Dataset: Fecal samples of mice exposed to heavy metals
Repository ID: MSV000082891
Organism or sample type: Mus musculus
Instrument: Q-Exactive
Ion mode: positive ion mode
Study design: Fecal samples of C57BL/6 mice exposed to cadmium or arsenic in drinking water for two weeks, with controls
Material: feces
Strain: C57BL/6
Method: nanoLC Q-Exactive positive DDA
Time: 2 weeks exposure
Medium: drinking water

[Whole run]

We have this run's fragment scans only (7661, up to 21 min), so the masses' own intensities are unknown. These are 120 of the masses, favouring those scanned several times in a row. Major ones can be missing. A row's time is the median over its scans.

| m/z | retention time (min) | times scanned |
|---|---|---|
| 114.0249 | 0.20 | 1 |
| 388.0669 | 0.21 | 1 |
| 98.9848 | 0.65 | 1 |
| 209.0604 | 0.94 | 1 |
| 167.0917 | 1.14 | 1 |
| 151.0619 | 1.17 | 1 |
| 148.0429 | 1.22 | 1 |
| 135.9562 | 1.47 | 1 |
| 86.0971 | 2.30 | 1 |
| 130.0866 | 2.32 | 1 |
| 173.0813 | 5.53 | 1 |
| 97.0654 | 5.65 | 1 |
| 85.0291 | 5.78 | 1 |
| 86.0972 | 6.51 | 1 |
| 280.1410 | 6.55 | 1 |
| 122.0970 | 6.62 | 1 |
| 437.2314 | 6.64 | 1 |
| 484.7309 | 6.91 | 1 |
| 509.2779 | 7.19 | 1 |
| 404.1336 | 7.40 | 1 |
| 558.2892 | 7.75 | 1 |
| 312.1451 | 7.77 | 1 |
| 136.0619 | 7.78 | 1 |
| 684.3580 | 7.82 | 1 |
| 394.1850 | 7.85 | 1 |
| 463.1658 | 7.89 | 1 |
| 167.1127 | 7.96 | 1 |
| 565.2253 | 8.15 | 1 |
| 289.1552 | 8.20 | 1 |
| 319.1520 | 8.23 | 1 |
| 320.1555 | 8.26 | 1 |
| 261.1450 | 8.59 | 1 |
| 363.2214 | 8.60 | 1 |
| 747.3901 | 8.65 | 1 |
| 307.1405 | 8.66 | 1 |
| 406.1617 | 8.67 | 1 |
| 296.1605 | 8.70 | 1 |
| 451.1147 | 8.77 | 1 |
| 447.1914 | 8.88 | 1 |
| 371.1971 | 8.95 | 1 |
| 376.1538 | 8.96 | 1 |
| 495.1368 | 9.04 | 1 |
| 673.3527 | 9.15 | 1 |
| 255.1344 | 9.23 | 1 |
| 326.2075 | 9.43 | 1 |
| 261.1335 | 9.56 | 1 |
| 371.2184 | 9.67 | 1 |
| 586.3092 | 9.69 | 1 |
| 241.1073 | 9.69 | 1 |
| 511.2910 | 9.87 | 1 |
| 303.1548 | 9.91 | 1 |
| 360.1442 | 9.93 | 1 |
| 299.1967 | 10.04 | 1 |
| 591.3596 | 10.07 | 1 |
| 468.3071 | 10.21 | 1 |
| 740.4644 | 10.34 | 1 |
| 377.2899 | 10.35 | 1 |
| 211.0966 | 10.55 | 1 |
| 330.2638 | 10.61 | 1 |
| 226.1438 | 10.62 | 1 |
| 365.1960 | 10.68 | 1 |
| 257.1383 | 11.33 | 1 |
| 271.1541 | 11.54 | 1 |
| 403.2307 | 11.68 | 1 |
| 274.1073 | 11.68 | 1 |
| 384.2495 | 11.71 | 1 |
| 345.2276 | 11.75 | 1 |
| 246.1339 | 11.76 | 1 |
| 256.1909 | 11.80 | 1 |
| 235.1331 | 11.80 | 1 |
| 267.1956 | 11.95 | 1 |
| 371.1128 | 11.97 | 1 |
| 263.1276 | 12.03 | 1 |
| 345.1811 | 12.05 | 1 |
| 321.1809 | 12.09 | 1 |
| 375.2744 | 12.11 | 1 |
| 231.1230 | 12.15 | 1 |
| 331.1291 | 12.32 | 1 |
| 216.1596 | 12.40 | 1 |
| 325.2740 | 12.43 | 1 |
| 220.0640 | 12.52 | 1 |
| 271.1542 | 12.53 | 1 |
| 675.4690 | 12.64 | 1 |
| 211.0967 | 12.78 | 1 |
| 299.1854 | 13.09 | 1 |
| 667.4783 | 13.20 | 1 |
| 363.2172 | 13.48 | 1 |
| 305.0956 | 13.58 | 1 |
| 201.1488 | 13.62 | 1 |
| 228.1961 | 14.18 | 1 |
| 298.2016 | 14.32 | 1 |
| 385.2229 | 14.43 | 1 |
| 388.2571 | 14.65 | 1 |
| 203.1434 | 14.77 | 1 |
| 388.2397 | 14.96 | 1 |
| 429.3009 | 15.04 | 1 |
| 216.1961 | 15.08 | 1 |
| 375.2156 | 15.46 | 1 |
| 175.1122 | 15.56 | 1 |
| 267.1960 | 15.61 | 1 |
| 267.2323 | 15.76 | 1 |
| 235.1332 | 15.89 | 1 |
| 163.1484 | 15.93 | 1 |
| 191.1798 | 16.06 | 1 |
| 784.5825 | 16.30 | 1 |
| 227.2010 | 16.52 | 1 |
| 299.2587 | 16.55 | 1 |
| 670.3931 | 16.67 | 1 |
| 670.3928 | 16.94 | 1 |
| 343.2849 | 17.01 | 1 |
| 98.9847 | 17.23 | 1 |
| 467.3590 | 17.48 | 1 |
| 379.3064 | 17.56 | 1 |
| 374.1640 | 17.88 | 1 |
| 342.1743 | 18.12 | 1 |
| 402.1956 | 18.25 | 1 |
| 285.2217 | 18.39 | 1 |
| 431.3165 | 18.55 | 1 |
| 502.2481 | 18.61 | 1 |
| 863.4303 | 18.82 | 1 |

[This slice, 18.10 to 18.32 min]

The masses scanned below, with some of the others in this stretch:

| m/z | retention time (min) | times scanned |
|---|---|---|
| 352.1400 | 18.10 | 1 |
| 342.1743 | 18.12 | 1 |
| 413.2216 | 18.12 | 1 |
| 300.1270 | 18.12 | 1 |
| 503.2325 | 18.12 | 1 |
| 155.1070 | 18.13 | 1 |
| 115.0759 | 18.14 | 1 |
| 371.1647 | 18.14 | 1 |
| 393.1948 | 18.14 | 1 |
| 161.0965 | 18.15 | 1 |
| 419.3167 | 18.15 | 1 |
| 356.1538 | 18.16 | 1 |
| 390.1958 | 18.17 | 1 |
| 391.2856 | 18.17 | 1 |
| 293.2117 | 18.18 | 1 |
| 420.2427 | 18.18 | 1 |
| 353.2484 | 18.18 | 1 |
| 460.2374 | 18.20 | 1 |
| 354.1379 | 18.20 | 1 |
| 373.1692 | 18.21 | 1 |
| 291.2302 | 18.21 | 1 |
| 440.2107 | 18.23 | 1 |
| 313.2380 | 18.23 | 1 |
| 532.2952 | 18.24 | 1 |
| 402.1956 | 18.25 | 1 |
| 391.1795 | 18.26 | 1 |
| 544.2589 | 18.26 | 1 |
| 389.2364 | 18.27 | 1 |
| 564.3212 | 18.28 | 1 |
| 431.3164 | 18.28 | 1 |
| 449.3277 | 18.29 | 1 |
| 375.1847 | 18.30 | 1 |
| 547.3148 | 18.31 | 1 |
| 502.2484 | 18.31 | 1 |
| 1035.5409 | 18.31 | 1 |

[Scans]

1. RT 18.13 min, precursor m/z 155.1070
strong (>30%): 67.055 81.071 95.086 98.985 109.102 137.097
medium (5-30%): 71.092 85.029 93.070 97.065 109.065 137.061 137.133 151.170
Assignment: Ion C9H15O2+, likely [M+H]+ of C9H14O2; structure open.
Ranked candidates for C9H14O2 [M+H]+:
Octahydrocoumarin, trans-(-)-, O=C1CCC2CCCCC2O1 (13%)
Boschnialactone, CC1CCC2CC(=O)OCC12 (5%)
not listed (82%)
Peak assignments:
137.097 C9H13O+ (H2O lost)
109.102 C8H13+ (CH2O2 lost)
109.065 C7H9O+ (C2H6O lost)
97.065 C6H9O+ (C3H6O lost)
95.086 C7H11+ (C2H4O2 lost)
93.070 C7H9+ (C2H6O2 lost)
85.029 C4H5O2+ (C5H10 lost)
81.071 C6H9+ (C3H6O2 lost)
67.055 C5H7+ (C4H8O2 lost)

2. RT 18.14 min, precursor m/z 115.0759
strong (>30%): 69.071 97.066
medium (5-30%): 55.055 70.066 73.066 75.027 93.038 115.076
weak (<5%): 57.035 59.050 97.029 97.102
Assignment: C6H11O2+ fits the precursor's mass; [M+H]+ of C6H10O2. Structure not assigned.
Peak assignments:
115.076 C6H11O2+ precursor
97.066 C6H9O+ (H2O lost)
73.066 C4H9O+ (C2H2O lost)
69.071 C5H9+ (CH2O2 lost)
57.035 C3H5O+ (C3H6O lost)
55.055 C4H7+ (C2H4O2 lost)

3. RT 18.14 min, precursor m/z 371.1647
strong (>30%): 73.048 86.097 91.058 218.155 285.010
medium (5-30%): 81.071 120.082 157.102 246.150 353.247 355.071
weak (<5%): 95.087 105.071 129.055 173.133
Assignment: Reads as iron adduct ion (FeC16H31N2O4+).

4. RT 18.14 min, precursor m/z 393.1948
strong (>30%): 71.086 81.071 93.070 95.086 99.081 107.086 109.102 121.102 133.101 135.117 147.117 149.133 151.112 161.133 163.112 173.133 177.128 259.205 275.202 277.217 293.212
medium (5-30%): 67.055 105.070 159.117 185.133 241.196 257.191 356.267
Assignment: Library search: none. No confident formula. By mass alone: 173.133 C13H17+, 161.133 C12H17+, 159.117 C12H15+, 149.133 C11H17+, 147.117 C11H15+, 135.117 C10H15+, 121.102 C9H13+, 109.102 C8H13+, 107.086 C8H11+, 105.070 C8H9+, 99.081 C6H11O+, 95.086 C7H11+, 93.070 C7H9+, 81.071 C6H9+, 71.086 C5H11+, 67.055 C5H7+.

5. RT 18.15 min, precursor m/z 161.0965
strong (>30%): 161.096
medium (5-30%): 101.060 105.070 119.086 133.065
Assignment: The ion is C11H13O+.
Peak assignments:
161.096 C11H13O+ precursor
133.065 C9H9O+ (C2H4 lost)
119.086 C9H11+ (C2H2O lost)
105.070 C8H9+ (C3H4O lost)

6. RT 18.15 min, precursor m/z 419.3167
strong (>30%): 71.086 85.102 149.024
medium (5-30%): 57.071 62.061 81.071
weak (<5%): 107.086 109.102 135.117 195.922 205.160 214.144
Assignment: Formula only (level 4): ion C26H43O4+; adduct uncertain.
Peak assignments:
149.024 C8H5O3+
107.086 C8H11+
85.102 C6H13+
81.071 C6H9+
71.086 C5H11+
57.071 C4H9+

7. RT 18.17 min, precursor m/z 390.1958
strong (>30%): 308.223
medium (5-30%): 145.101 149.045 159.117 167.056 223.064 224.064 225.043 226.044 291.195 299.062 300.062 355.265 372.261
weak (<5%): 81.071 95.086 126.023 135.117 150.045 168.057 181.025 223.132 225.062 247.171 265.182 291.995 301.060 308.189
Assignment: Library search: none. No confident formula. By mass alone: 159.117 C12H15+, 145.101 C11H13+.

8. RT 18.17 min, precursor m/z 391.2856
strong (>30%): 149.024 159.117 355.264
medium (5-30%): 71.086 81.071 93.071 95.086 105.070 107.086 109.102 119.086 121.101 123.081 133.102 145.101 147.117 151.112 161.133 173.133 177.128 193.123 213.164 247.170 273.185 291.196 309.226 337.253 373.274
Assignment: The ion is C24H39O4+. Likely class: Steroids and steroid derivatives.
Peak assignments:
373.274 C24H37O3+ (H2O lost)
355.264 C24H35O2+ (2 H2O lost)
337.253 C24H33O+ (3 H2O lost)
291.196 C18H27O3+
273.185 C18H25O2+
247.170 C16H23O2+
213.164 C16H21+
193.123 C12H17O2+
177.128 C12H17O+
173.133 C13H17+
161.133 C12H17+
159.117 C12H15+
151.112 C10H15O+
149.024 C8H5O3+
147.117 C11H15+
145.101 C11H13+
133.102 C10H13+
123.081 C8H11O+
121.101 C9H13+
119.086 C9H11+
109.102 C8H13+
107.086 C8H11+
105.070 C8H9+
95.086 C7H11+
93.071 C7H9+
81.071 C6H9+
71.086 C5H11+

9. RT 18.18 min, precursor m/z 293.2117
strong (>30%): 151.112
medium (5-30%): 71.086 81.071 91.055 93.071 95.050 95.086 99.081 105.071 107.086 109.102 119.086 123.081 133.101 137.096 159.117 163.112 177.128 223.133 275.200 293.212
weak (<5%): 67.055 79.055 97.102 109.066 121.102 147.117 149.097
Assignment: The ion is C18H29O3+.
Peak assignments:
293.212 C18H29O3+ precursor
275.200 C18H27O2+ (H2O lost)
177.128 C12H17O+
163.112 C11H15O+
159.117 C12H15+
151.112 C10H15O+
149.097 C10H13O+
147.117 C11H15+
137.096 C9H13O+
133.101 C10H13+
123.081 C8H11O+
121.102 C9H13+
119.086 C9H11+
109.102 C8H13+
109.066 C7H9O+
107.086 C8H11+
105.071 C8H9+
99.081 C6H11O+
97.102 C7H13+
95.086 C7H11+
95.050 C6H7O+
93.071 C7H9+
91.055 C7H7+
81.071 C6H9+
79.055 C6H7+
71.086 C5H11+
67.055 C5H7+

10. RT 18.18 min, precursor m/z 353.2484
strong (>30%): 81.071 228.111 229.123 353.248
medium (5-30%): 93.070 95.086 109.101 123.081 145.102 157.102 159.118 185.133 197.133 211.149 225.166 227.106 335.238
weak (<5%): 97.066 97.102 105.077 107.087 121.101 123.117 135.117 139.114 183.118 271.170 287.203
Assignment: Ion C24H33O2+, likely [M+H-2H2O]+ of C24H36O4; structure open.
Peak assignments:
353.248 C24H33O2+ precursor
335.238 C24H31O+ (H2O lost)
271.170 C18H23O2+ (C6H10 lost)
229.123 C15H17O2+
225.166 C17H21+
211.149 C16H19+
197.133 C15H17+
185.133 C14H17+
183.118 C14H15+
159.118 C12H15+
157.102 C12H13+
145.102 C11H13+
135.117 C10H15+
123.117 C9H15+
123.081 C8H11O+
121.101 C9H13+
109.101 C8H13+
107.087 C8H11+
97.066 C6H9O+
95.086 C7H11+
93.070 C7H9+
81.071 C6H9+

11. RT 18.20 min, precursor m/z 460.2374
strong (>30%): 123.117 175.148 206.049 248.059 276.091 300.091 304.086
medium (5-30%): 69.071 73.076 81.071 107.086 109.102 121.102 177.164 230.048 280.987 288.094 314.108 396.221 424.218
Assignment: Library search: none. No confident formula. By mass alone: 123.117 C9H15+, 121.102 C9H13+, 109.102 C8H13+, 107.086 C8H11+, 81.071 C6H9+, 73.076 C3H9N2+, 69.071 C5H9+.

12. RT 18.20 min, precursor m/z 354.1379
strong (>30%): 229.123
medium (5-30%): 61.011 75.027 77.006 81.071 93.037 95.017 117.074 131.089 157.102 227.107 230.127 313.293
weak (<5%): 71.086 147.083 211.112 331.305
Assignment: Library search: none. Formula candidates: C17H24NO5S+, score 0.77. The first would be C17H23NO5S as [M+H]+. Assuming C17H24NO5S+: peaks explained: 229.123 C15H17O2+, 227.107 C15H15O2+, 211.112 C15H15O+, 157.102 C12H13+, 131.089 C7H15S+, 117.074 C6H13S+, 95.017 C2H7O2S+, 93.037 C3H9OS+, 81.071 C6H9+, 77.006 C2H5OS+, 75.027 C3H7S+, 71.086 C5H11+, 61.011 C2H5S+.

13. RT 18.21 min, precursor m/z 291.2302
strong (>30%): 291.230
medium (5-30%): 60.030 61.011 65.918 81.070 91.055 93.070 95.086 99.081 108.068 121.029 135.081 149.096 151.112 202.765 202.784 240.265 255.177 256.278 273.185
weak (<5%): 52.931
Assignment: The ion is C17H32NaO2+. Another ion of the same compound would help confirm this.

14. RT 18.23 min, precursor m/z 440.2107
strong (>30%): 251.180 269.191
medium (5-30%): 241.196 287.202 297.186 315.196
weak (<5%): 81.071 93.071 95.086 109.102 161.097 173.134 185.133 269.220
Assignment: Ion formula probably C22H34NO6S+. Likely class: Prenol lipids.
Peak assignments:
315.196 C20H27O3+
297.186 C20H25O2+
287.202 C19H27O2+
269.191 C19H25O+
251.180 C19H23+
241.196 C18H25+
173.134 C13H17+
109.102 C8H13+
95.086 C7H11+

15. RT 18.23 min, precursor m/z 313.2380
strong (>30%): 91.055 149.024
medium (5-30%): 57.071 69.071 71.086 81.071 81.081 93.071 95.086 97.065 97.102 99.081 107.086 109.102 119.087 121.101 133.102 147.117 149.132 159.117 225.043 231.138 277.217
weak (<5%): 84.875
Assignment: The ion is C18H33O4+.
Peak assignments:
277.217 C18H29O2+ (2 H2O lost)
159.117 C12H15+
147.117 C11H15+
133.102 C10H13+
121.101 C9H13+
119.087 C9H11+
109.102 C8H13+
107.086 C8H11+
99.081 C6H11O+
97.102 C7H13+
97.065 C6H9O+
95.086 C7H11+
93.071 C7H9+
91.055 C7H7+
81.071 C6H9+
71.086 C5H11+
69.071 C5H9+
57.071 C4H9+

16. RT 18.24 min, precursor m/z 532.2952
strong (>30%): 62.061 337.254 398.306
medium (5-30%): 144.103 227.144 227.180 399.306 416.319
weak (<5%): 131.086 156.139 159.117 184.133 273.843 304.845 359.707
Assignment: Tentatively CC(CCC(=O)NCCOS(=O)(=O)O)C1CCC2C3C(O)CC4CC(O)CCC4(C)C3CC(O)C12C or a related isomer (C26H45NO8S, [M+H]+).
Peak assignments:
337.254 C24H33O+
227.180 C17H23+
227.144 C16H19O+
159.117 C12H15+
156.139 C9H18NO+
144.103 C7H14NO2+
62.061 C2H8NO+

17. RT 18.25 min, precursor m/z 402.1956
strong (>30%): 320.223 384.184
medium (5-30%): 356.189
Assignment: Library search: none. Formula candidates: C19H32NO6S+, score 0.42.

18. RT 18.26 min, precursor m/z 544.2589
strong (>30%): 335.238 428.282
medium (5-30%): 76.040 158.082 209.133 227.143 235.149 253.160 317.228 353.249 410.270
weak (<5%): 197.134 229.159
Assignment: Ion C26H42NO9S+, likely [M+H]+ of C26H41NO9S; structure open. Likely class: Steroids and steroid derivatives.
Ranked candidates for C26H41NO9S [M+H]+:
CC(CCC(=O)NCC(=O)O)C1CCC2C3C(=O)CC4CC(OS(=O)(=O)O)CCC4(C)C3CC(O)C12C (in silico) (9%)
CC(CCC(=O)NCC(=O)O)C1CCC2C3C(=O)CC4CC(O)CCC4(C)C3CC(OS(=O)(=O)O)C12C (in silico) (3%)
not listed (88%)
Peak assignments:
353.249 C24H33O2+
335.238 C24H31O+
317.228 C24H29+
253.160 C18H21O+
235.149 C18H19+
227.143 C16H19O+
209.133 C16H17+
158.082 C7H12NO3+
76.040 C2H6NO2+

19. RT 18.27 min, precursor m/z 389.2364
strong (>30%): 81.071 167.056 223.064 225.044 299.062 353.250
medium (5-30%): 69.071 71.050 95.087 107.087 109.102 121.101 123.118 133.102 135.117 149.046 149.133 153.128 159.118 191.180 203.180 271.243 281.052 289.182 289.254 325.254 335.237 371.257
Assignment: Likely siloxane background ion.

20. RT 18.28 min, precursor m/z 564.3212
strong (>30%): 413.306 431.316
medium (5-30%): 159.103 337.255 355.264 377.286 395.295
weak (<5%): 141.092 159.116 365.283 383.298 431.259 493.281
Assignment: Ion formula probably C27H50NO9S+.

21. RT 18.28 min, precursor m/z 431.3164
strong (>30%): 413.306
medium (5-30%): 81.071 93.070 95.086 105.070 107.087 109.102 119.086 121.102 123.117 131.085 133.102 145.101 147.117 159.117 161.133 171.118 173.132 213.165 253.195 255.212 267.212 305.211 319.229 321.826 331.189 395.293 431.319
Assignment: The ion is C27H43O4+. Likely class: Steroids and steroid derivatives.
Peak assignments:
431.319 C27H43O4+ precursor
413.306 C27H41O3+ (H2O lost)
319.229 C20H31O3+
305.211 C19H29O3+
267.212 C20H27+
255.212 C19H27+
213.165 C16H21+
173.132 C13H17+
171.118 C13H15+
161.133 C12H17+
159.117 C12H15+
147.117 C11H15+
145.101 C11H13+
133.102 C10H13+
131.085 C10H11+
123.117 C9H15+
121.102 C9H13+
119.086 C9H11+
109.102 C8H13+
107.087 C8H11+
105.070 C8H9+
95.086 C7H11+
93.070 C7H9+
81.071 C6H9+

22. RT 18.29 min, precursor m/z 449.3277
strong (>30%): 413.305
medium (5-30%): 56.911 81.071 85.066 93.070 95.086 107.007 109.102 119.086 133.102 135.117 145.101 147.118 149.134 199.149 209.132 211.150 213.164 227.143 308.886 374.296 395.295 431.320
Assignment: The ion is C27H45O5+.

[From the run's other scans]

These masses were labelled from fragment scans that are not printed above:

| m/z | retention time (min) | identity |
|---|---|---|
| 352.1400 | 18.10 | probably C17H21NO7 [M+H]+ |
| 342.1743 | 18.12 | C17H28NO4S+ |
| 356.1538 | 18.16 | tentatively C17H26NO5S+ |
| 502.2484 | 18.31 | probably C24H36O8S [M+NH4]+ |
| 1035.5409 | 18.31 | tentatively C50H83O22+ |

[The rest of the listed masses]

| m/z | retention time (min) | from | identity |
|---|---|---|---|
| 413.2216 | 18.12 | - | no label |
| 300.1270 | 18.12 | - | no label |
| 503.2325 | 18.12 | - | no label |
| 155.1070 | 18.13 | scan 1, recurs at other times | probably C9H14O2 [M+H]+ (perhaps background, or a peak's tail) |
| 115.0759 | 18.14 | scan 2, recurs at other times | probably C6H10O2 [M+H]+ (perhaps background, or a peak's tail) |
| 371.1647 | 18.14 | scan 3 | probably an iron adduct ion |
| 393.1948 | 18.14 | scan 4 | no label |
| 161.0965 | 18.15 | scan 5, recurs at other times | C11H13O+ (perhaps background, or a peak's tail) |
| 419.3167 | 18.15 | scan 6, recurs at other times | C26H43O4+ (perhaps background, or a peak's tail) |
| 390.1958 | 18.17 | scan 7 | no label |
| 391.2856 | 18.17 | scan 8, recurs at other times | C24H39O4+ (perhaps background, or a peak's tail) |
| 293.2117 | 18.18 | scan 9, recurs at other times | C18H29O3+ (perhaps background, or a peak's tail) |
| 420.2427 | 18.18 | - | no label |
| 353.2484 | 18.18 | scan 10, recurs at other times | probably C24H36O4 [M+H-2H2O]+ (perhaps background, or a peak's tail) |
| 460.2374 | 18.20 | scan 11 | no label |
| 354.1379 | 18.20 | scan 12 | no label |
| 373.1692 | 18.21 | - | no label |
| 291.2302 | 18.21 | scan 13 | probably C17H32NaO2+ |
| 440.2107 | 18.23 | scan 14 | tentatively C22H34NO6S+ |
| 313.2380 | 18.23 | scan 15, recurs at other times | C18H33O4+ (perhaps background, or a peak's tail) |
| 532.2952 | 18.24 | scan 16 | tentatively CC(CCC(=O)NCCOS(=O)(=O)O)C1CCC2C3C(O)CC4CC(O)CCC4(C)C3CC(O)C12C or an isomer, C26H45NO8S [M+H]+ |
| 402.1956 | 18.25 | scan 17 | no label |
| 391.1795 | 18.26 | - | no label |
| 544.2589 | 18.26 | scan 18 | probably C26H41NO9S [M+H]+ |
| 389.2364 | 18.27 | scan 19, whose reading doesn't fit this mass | no label |
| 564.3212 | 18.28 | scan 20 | tentatively C27H50NO9S+ |
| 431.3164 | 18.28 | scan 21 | C27H43O4+ |
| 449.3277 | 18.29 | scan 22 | probably C27H45O5+ |
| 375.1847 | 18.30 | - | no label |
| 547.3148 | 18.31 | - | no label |